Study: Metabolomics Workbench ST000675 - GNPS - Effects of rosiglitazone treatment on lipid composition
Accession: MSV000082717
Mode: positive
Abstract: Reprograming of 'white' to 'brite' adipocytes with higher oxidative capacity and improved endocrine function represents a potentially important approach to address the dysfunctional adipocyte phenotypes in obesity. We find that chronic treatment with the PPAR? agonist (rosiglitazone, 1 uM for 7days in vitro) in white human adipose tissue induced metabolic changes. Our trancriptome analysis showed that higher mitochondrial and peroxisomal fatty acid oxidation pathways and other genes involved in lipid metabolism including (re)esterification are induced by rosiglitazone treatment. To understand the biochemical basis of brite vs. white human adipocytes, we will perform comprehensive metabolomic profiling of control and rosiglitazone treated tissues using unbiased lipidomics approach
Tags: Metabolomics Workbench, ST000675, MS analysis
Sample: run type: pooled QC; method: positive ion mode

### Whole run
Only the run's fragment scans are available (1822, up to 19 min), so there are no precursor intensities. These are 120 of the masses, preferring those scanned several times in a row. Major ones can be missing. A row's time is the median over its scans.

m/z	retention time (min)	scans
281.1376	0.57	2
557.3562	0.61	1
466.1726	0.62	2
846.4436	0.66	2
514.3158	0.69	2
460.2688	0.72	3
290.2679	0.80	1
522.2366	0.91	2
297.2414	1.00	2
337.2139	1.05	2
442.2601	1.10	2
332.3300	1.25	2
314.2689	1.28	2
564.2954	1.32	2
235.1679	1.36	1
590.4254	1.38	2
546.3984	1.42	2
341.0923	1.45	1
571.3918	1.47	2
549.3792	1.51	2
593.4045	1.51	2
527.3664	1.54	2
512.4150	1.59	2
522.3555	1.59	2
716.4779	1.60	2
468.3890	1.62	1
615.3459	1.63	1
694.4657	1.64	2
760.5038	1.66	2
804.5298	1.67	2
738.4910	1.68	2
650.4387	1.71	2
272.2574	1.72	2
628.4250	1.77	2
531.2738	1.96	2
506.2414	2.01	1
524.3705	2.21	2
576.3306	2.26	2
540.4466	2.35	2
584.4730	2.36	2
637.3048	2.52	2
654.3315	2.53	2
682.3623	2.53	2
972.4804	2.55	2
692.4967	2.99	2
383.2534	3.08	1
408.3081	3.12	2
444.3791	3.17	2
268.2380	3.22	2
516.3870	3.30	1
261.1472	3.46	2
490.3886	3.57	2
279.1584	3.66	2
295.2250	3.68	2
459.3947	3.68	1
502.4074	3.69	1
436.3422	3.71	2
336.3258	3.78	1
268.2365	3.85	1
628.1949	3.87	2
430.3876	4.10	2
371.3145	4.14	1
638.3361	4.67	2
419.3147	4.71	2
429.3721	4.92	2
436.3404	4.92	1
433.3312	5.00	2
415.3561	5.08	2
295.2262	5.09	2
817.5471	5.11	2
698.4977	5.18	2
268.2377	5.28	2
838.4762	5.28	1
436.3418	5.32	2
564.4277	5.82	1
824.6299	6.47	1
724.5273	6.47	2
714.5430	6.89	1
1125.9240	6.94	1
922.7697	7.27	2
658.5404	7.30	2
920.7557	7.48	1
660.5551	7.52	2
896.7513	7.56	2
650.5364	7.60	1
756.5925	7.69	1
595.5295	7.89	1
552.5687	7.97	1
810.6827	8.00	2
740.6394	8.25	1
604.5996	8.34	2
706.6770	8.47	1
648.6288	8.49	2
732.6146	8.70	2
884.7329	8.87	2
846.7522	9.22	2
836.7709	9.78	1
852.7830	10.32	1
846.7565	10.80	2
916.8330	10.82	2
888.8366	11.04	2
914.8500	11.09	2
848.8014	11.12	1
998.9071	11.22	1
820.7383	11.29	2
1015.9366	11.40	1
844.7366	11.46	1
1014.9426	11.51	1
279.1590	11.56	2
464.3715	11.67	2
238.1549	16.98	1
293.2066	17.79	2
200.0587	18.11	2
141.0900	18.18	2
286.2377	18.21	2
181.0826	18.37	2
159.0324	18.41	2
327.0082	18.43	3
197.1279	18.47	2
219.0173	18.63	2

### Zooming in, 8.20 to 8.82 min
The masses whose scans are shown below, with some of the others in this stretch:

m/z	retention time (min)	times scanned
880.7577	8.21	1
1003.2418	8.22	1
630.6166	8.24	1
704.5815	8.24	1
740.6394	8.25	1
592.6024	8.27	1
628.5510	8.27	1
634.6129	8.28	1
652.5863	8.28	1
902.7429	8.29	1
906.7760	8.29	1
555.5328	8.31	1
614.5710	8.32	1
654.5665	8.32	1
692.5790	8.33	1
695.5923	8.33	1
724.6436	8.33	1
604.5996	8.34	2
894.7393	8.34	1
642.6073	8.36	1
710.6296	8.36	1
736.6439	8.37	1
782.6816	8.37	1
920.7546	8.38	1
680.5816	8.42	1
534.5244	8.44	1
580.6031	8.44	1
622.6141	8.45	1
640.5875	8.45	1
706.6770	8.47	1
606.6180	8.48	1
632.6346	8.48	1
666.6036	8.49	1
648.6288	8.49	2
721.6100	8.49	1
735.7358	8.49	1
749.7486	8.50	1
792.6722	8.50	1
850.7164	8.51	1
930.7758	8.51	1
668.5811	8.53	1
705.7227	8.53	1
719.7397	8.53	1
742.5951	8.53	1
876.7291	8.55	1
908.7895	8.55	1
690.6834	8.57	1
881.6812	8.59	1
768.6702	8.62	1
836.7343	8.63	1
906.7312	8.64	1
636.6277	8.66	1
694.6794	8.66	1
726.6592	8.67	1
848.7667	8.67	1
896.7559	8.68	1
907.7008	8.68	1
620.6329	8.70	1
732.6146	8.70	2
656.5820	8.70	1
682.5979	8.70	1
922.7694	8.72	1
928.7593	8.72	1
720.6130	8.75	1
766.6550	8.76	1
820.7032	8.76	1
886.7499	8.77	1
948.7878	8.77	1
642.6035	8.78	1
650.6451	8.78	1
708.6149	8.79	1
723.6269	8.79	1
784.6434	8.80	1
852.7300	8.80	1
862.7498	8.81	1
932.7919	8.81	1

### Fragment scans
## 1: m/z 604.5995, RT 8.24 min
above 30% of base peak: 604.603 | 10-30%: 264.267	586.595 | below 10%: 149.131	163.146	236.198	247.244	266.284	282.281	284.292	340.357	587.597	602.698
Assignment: [M+H-H2O]+ of Cer 18:1;O2/22:0, C40H79NO3 (rule-based lipid annotation).
Fragment ions:
- 604.603 precursor
- 586.595 C40H76NO+
- 340.357 C22H46NO+
- 282.281 C18H36NO+
- 266.284 C18H36N+
- 264.267 C18H34N+

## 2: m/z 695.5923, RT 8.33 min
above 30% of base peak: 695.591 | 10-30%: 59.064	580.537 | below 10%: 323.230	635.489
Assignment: Ion formula C41H79N2O6+; adduct and structure open. This ion alone may not settle the call. Confidence 0.94.

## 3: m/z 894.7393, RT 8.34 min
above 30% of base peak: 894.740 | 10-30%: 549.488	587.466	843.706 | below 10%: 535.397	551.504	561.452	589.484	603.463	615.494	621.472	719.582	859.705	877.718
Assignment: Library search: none. No confident formula. Neutral losses: NH3 to 877.718, H2O + NH3 to 859.705.

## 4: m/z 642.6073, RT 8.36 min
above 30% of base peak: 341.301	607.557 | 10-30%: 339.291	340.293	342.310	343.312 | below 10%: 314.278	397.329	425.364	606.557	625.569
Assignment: Ion formula C39H80NO5+; adduct and structure open.

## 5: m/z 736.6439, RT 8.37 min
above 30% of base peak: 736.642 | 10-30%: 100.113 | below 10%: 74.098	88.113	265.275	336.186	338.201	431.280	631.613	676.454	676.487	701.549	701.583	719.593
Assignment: Best ion formula, uncertain: C45H86NO6+.

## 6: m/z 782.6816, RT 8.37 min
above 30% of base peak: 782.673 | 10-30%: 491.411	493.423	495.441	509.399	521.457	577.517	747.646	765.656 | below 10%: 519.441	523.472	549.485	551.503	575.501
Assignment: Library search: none. No confident formula. Neutral losses: NH3 to 765.656, H2O + NH3 to 747.646.

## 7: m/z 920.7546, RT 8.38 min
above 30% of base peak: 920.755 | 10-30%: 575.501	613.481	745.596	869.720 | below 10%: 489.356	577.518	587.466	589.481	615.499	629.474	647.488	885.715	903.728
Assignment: Best ion formula, uncertain: C55H102NO9+.
Fragment ions:
- 920.755 precursor
- 903.728 C55H99O9+
- 885.715 C55H97O8+
- 745.596 C46H81O7+
- 647.488 C39H67O7+
- 615.499 C39H67O5+
- 589.481 C37H65O5+
- 587.466 C37H63O5+
- 577.518 C37H69O4+
- 575.501 C37H67O4+

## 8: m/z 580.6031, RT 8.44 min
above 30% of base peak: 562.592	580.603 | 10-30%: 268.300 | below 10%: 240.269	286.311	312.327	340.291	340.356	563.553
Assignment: Ion C38H78NO2+, likely [M+H]+ of C38H77NO2; structure open. Confidence 0.98.
Candidates for C38H77NO2 [M+H]+, with the chance of each:
- N-[(2S,3R)-3-hydroxyoctadecan-2-yl]icosanamide, CCCCCCCCCCCCCCCCCCCC(=O)NC(C)C(O)CCCCCCCCCCCCCCC 0.29
- N-(1-hydroxyoctadecan-2-yl)icosanamide, CCCCCCCCCCCCCCCCCCCC(=O)NC(CO)CCCCCCCCCCCCCCCC 0.10
- something else 0.61
Fragment ions:
- 580.603 precursor
- 562.592 C38H76NO+
- 340.356 C22H46NO+
- 312.327 C20H42NO+
- 286.311 C18H40NO+
- 268.300 C18H38N+
- 240.269 C16H34N+

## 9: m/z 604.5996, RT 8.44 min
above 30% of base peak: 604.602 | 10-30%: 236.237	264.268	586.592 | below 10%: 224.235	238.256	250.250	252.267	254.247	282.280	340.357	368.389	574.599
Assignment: Ion formula C40H78NO2+; adduct and structure open. Confidence 0.99.
Fragment ions:
- 604.602 precursor
- 586.592 C40H76NO+
- 368.389 C24H50NO+
- 282.280 C18H36NO+
- 264.268 C18H34N+
- 254.247 C16H32NO+
- 236.237 C16H30N+

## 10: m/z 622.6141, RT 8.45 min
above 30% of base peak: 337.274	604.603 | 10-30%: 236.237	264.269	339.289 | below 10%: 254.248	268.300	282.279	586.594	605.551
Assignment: Ion C40H80NO3+, likely [M+H]+ of C40H79NO3; structure open. A better scan would help confirm this. Confidence 0.88.
Fragment ions:
- 604.603 C40H78NO2+
- 586.594 C40H76NO+
- 339.289 C21H39O3+
- 337.274 C21H37O3+
- 268.300 C18H38N+
- 264.269 C18H34N+
- 236.237 C16H30N+

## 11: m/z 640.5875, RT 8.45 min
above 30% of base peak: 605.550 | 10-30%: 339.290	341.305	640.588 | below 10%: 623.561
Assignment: Fragments are those of a diacylglycerol. Mass fits DG 18:0_18:1, C39H74O5, as [M+NH4]+.
Fragment ions:
- 640.588 precursor
- 623.561 C39H75O5+
- 605.550 C39H73O4+
- 341.305 C21H41O3+
- 339.290 C21H39O3+

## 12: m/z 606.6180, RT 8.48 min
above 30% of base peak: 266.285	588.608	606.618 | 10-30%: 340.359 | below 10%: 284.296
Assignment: Ion formula C40H80NO2+; adduct and structure open. Confidence 1.00. Class: Sphingolipids.
Fragment ions:
- 606.618 precursor
- 588.608 C40H78NO+
- 340.359 C22H46NO+
- 284.296 C18H38NO+
- 266.285 C18H36N+

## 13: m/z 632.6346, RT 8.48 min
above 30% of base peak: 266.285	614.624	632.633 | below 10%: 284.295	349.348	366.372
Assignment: Ion formula C42H82NO2+; adduct and structure open. Confidence 1.00.
Fragment ions:
- 632.633 precursor
- 614.624 C42H80NO+
- 366.372 C24H48NO+
- 284.295 C18H38NO+
- 266.285 C18H36N+

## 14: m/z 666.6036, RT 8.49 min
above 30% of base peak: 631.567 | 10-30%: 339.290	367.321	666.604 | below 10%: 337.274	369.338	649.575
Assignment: DG 18:1_20:1, C41H76O5, [M+NH4]+; diacylglycerol by its class-specific fragments.
Fragment ions:
- 666.604 precursor
- 649.575 C41H77O5+
- 631.567 C41H75O4+
- 369.338 C23H45O3+
- 367.321 C23H43O3+
- 339.290 C21H39O3+
- 337.274 C21H37O3+

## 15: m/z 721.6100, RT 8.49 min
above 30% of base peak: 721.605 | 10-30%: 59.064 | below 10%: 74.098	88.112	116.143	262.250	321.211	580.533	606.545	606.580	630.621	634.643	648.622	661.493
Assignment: Ion formula C43H81N2O6+; adduct and structure open. This ion alone may not settle the call. Confidence 0.93.
Fragment ions:
- 721.605 precursor
- 630.621 C42H80NO2+
- 606.580 C39H76NO3+
- 606.545 C38H72NO4+
- 580.533 C36H70NO4+
- 116.143 C7H18N+
- 88.112 C5H14N+

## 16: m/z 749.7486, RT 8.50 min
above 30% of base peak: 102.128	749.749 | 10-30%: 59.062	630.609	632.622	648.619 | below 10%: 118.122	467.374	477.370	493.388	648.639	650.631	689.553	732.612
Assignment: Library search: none. No confident formula. By mass alone: 118.122 C6H16NO+, 102.128 C6H16N+.

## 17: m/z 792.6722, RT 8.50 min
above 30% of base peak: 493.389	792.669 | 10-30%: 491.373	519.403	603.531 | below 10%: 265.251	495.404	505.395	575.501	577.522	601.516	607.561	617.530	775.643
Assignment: Best ion formula, uncertain: C48H90NO7+.
Fragment ions:
- 792.669 precursor
- 775.643 C48H87O7+
- 603.531 C39H71O4+
- 577.522 C37H69O4+
- 575.501 C37H67O4+
- 519.403 C32H55O5+
- 495.404 C30H55O5+
- 493.389 C30H53O5+
- 491.373 C30H51O5+

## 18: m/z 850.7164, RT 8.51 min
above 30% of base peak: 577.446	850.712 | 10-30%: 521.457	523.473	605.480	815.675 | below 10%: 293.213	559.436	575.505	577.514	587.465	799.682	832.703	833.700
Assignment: Best ion formula, uncertain: C51H96NO8+.
Fragment ions:
- 850.712 precursor
- 832.703 C51H94NO7+
- 815.675 C51H91O7+
- 605.480 C37H65O6+
- 577.446 C35H61O6+
- 575.505 C37H67O4+
- 523.473 C33H63O4+
- 521.457 C33H61O4+
- 293.213 C18H29O3+

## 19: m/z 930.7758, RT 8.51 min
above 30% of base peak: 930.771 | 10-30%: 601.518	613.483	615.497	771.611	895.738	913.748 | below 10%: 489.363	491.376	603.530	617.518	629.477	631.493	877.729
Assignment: Ion C57H104NO8+, likely [M+NH4]+ of C57H100O8; structure open. Confidence 0.93. Class: Glycerolipids.
Fragment ions:
- 930.771 precursor
- 913.748 C57H101O8+
- 895.738 C57H99O7+
- 877.729 C57H97O6+
- 771.611 C48H83O7+
- 631.493 C39H67O6+
- 629.477 C39H65O6+
- 617.518 C39H69O5+
- 615.497 C39H67O5+
- 613.483 C39H65O5+
- 601.518 C39H69O4+
- 491.376 C30H51O5+

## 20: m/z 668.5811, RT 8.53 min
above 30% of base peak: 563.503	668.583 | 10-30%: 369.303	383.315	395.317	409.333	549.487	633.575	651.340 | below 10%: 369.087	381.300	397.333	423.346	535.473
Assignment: Ion formula C40H78NO6+; adduct and structure open. Confidence 0.98.
Fragment ions:
- 668.583 precursor
- 563.503 C36H67O4+
- 549.487 C35H65O4+
- 535.473 C34H63O4+
- 423.346 C26H47O4+
- 409.333 C25H45O4+
- 397.333 C24H45O4+
- 395.317 C24H43O4+
- 383.315 C23H43O4+
- 381.300 C23H41O4+
- 369.303 C22H41O4+

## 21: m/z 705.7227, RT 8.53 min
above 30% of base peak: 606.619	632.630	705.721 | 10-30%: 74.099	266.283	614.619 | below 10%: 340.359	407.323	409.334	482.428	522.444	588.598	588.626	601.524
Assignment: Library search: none. Candidate ion formulas, none certain: C46H93N2O2+ 0.30.

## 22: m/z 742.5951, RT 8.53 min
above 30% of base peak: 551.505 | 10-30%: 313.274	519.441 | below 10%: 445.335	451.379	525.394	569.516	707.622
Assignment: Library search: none. Candidate ion formulas, none certain: C46H80NO6+ 0.48.

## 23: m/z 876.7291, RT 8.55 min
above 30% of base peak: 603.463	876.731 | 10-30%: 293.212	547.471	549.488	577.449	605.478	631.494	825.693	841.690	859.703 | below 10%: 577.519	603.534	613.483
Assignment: Best ion formula, uncertain: C53H98NO8+.
Fragment ions:
- 876.731 precursor
- 859.703 C53H95O8+
- 841.690 C53H93O7+
- 631.494 C39H67O6+
- 605.478 C37H65O6+
- 603.534 C39H71O4+
- 603.463 C37H63O6+
- 577.519 C37H69O4+
- 577.449 C35H61O6+
- 549.488 C35H65O4+
- 547.471 C35H63O4+
- 293.212 C18H29O3+

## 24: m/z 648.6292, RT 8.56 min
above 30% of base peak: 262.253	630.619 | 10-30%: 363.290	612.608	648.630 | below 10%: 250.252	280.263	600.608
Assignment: Ion C42H82NO3+, likely [M+H]+ of C42H81NO3; structure open. Confidence 0.99.
Fragment ions:
- 648.630 precursor
- 630.619 C42H80NO2+
- 612.608 C42H78NO+
- 280.263 C18H34NO+
- 262.253 C18H32N+
- 250.252 C17H32N+

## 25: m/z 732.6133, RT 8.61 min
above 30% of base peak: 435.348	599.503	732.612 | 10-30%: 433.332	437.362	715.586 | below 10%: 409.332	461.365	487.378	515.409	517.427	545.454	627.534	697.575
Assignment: triacylglycerol; TG 42:4; C45H78O6; [M+NH4]+.
Fragment ions:
- 732.612 precursor
- 715.586 C45H79O6+
- 697.575 C45H77O5+
- 627.534 C41H71O4+
- 599.503 C39H67O4+
- 545.454 C35H61O4+
- 517.427 C33H57O4+
- 515.409 C33H55O4+
- 487.378 C31H51O4+
- 461.365 C29H49O4+
- 437.362 C27H49O4+
- 435.348 C27H47O4+
- 433.332 C27H45O4+
- 409.332 C25H45O4+

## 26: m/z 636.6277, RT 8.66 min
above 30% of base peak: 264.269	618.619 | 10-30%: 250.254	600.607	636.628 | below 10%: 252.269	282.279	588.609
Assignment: Fragments are those of a ceramide. Mass fits Cer 41:1;O2, C41H81NO3, as [M+H]+.
Fragment ions:
- 636.628 precursor
- 618.619 C41H80NO2+
- 600.607 C41H78NO+
- 282.279 C18H36NO+
- 264.269 C18H34N+
- 250.254 C17H32N+

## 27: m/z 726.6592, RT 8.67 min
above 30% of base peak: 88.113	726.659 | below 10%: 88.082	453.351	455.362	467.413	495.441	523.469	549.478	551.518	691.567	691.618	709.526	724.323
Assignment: Ion formula C44H88NO6+; adduct and structure open. Confidence 0.97.
Fragment ions:
- 726.659 precursor
- 523.469 C33H63O4+
- 495.441 C31H59O4+
- 467.413 C29H55O4+

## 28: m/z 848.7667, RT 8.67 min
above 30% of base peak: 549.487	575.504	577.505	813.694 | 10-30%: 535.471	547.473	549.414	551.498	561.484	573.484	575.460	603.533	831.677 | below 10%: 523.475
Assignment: Best ion formula, uncertain: C53H102NO6+. Confidence 0.89. Class: Glycerolipids.
Fragment ions:
- 603.533 C39H71O4+
- 575.504 C37H67O4+
- 561.484 C36H65O4+
- 549.487 C35H65O4+
- 547.473 C35H63O4+
- 535.471 C34H63O4+
- 523.475 C33H63O4+

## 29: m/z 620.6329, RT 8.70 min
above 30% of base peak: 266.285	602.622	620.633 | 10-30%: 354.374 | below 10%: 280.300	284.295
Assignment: Ion formula C41H82NO2+; adduct and structure open. Confidence 1.00.
Fragment ions:
- 620.633 precursor
- 602.622 C41H80NO+
- 354.374 C23H48NO+
- 284.295 C18H38NO+
- 266.285 C18H36N+

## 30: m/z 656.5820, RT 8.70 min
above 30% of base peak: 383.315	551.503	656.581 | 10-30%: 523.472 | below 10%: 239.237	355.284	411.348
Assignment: Level 3: TG 36:0 | C39H74O6 | [M+NH4]+.
Fragment ions:
- 656.581 precursor
- 551.503 C35H67O4+
- 523.472 C33H63O4+
- 411.348 C25H47O4+
- 383.315 C23H43O4+
- 239.237 C16H31O+

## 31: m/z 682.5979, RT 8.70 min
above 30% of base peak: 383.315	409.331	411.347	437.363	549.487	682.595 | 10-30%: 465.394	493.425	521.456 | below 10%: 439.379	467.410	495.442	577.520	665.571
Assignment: [M+NH4]+ of TG 38:1, C41H76O6 (rule-based lipid annotation).
Fragment ions:
- 682.595 precursor
- 549.487 C35H65O4+
- 521.456 C33H61O4+
- 495.442 C31H59O4+
- 493.425 C31H57O4+
- 467.410 C29H55O4+
- 465.394 C29H53O4+
- 439.379 C27H51O4+
- 437.363 C27H49O4+
- 411.347 C25H47O4+
- 409.331 C25H45O4+
- 383.315 C23H43O4+

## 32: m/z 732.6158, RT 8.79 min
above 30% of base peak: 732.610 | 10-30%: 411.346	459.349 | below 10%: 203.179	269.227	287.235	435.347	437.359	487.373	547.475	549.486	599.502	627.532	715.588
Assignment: triacylglycerol; TG 42:4; C45H78O6; [M+NH4]+.
Fragment ions:
- 732.610 precursor
- 715.588 C45H79O6+
- 627.532 C41H71O4+
- 599.502 C39H67O4+
- 549.486 C35H65O4+
- 547.475 C35H63O4+
- 459.349 C29H47O4+
- 435.347 C27H47O4+
- 411.346 C25H47O4+
- 287.235 C20H31O+
- 269.227 C20H29+
- 203.179 C15H23+

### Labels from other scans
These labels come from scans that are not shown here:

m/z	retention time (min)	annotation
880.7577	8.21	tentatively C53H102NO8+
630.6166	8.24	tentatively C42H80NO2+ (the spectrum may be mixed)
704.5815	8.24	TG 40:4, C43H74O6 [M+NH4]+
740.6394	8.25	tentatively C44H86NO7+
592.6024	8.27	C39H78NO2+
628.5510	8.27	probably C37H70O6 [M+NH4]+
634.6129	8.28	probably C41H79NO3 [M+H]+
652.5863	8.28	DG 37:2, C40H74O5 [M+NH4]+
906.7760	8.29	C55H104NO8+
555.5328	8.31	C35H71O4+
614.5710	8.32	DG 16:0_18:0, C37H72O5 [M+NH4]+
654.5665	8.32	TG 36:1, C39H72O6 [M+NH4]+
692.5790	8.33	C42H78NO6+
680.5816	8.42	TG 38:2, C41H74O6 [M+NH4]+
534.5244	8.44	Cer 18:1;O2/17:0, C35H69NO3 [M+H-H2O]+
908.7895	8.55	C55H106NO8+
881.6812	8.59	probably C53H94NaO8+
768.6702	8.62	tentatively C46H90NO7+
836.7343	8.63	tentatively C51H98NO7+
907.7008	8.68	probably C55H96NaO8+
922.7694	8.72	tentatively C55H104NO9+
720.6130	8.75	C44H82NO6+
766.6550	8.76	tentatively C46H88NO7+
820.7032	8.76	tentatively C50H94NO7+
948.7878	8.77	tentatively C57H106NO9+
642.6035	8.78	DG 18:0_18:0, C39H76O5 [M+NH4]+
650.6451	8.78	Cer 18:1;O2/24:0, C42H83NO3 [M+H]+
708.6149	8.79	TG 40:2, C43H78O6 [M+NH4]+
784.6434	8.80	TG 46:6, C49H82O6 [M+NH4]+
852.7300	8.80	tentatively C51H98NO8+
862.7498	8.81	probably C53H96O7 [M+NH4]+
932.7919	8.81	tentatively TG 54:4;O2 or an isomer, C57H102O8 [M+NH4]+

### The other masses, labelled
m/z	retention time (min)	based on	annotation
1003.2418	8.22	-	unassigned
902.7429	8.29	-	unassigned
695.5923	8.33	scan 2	probably C41H79N2O6+
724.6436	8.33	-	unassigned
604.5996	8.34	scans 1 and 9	Cer 18:1;O2/22:0, C40H79NO3 [M+H-H2O]+
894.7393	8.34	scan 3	unassigned
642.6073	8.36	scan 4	probably C39H80NO5+
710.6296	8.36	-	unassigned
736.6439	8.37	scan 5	tentatively C45H86NO6+
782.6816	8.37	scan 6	unassigned
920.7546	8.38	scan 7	tentatively C55H102NO9+
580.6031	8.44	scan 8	probably C38H77NO2 [M+H]+
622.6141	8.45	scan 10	probably C40H79NO3 [M+H]+
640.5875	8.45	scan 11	DG 18:0_18:1, C39H74O5 [M+NH4]+
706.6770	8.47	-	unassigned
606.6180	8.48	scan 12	C40H80NO2+
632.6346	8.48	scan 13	C42H82NO2+
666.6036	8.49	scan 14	DG 18:1_20:1, C41H76O5 [M+NH4]+
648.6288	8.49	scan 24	probably C42H81NO3 [M+H]+
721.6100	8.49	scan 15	probably C43H81N2O6+
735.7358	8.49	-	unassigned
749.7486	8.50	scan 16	unassigned
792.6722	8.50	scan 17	tentatively C48H90NO7+
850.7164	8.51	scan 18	tentatively C51H96NO8+
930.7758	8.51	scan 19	probably C57H100O8 [M+NH4]+
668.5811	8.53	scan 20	C40H78NO6+
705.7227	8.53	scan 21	unassigned
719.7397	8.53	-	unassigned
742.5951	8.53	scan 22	unassigned
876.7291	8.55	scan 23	tentatively C53H98NO8+
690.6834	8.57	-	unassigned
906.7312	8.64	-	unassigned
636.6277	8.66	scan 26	Cer 41:1;O2, C41H81NO3 [M+H]+
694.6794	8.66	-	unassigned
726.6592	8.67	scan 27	C44H88NO6+
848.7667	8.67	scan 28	tentatively C53H102NO6+
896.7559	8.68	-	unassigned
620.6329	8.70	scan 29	C41H82NO2+
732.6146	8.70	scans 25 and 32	TG 42:4, C45H78O6 [M+NH4]+
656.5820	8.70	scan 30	TG 36:0, C39H74O6 [M+NH4]+
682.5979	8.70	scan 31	TG 38:1, C41H76O6 [M+NH4]+
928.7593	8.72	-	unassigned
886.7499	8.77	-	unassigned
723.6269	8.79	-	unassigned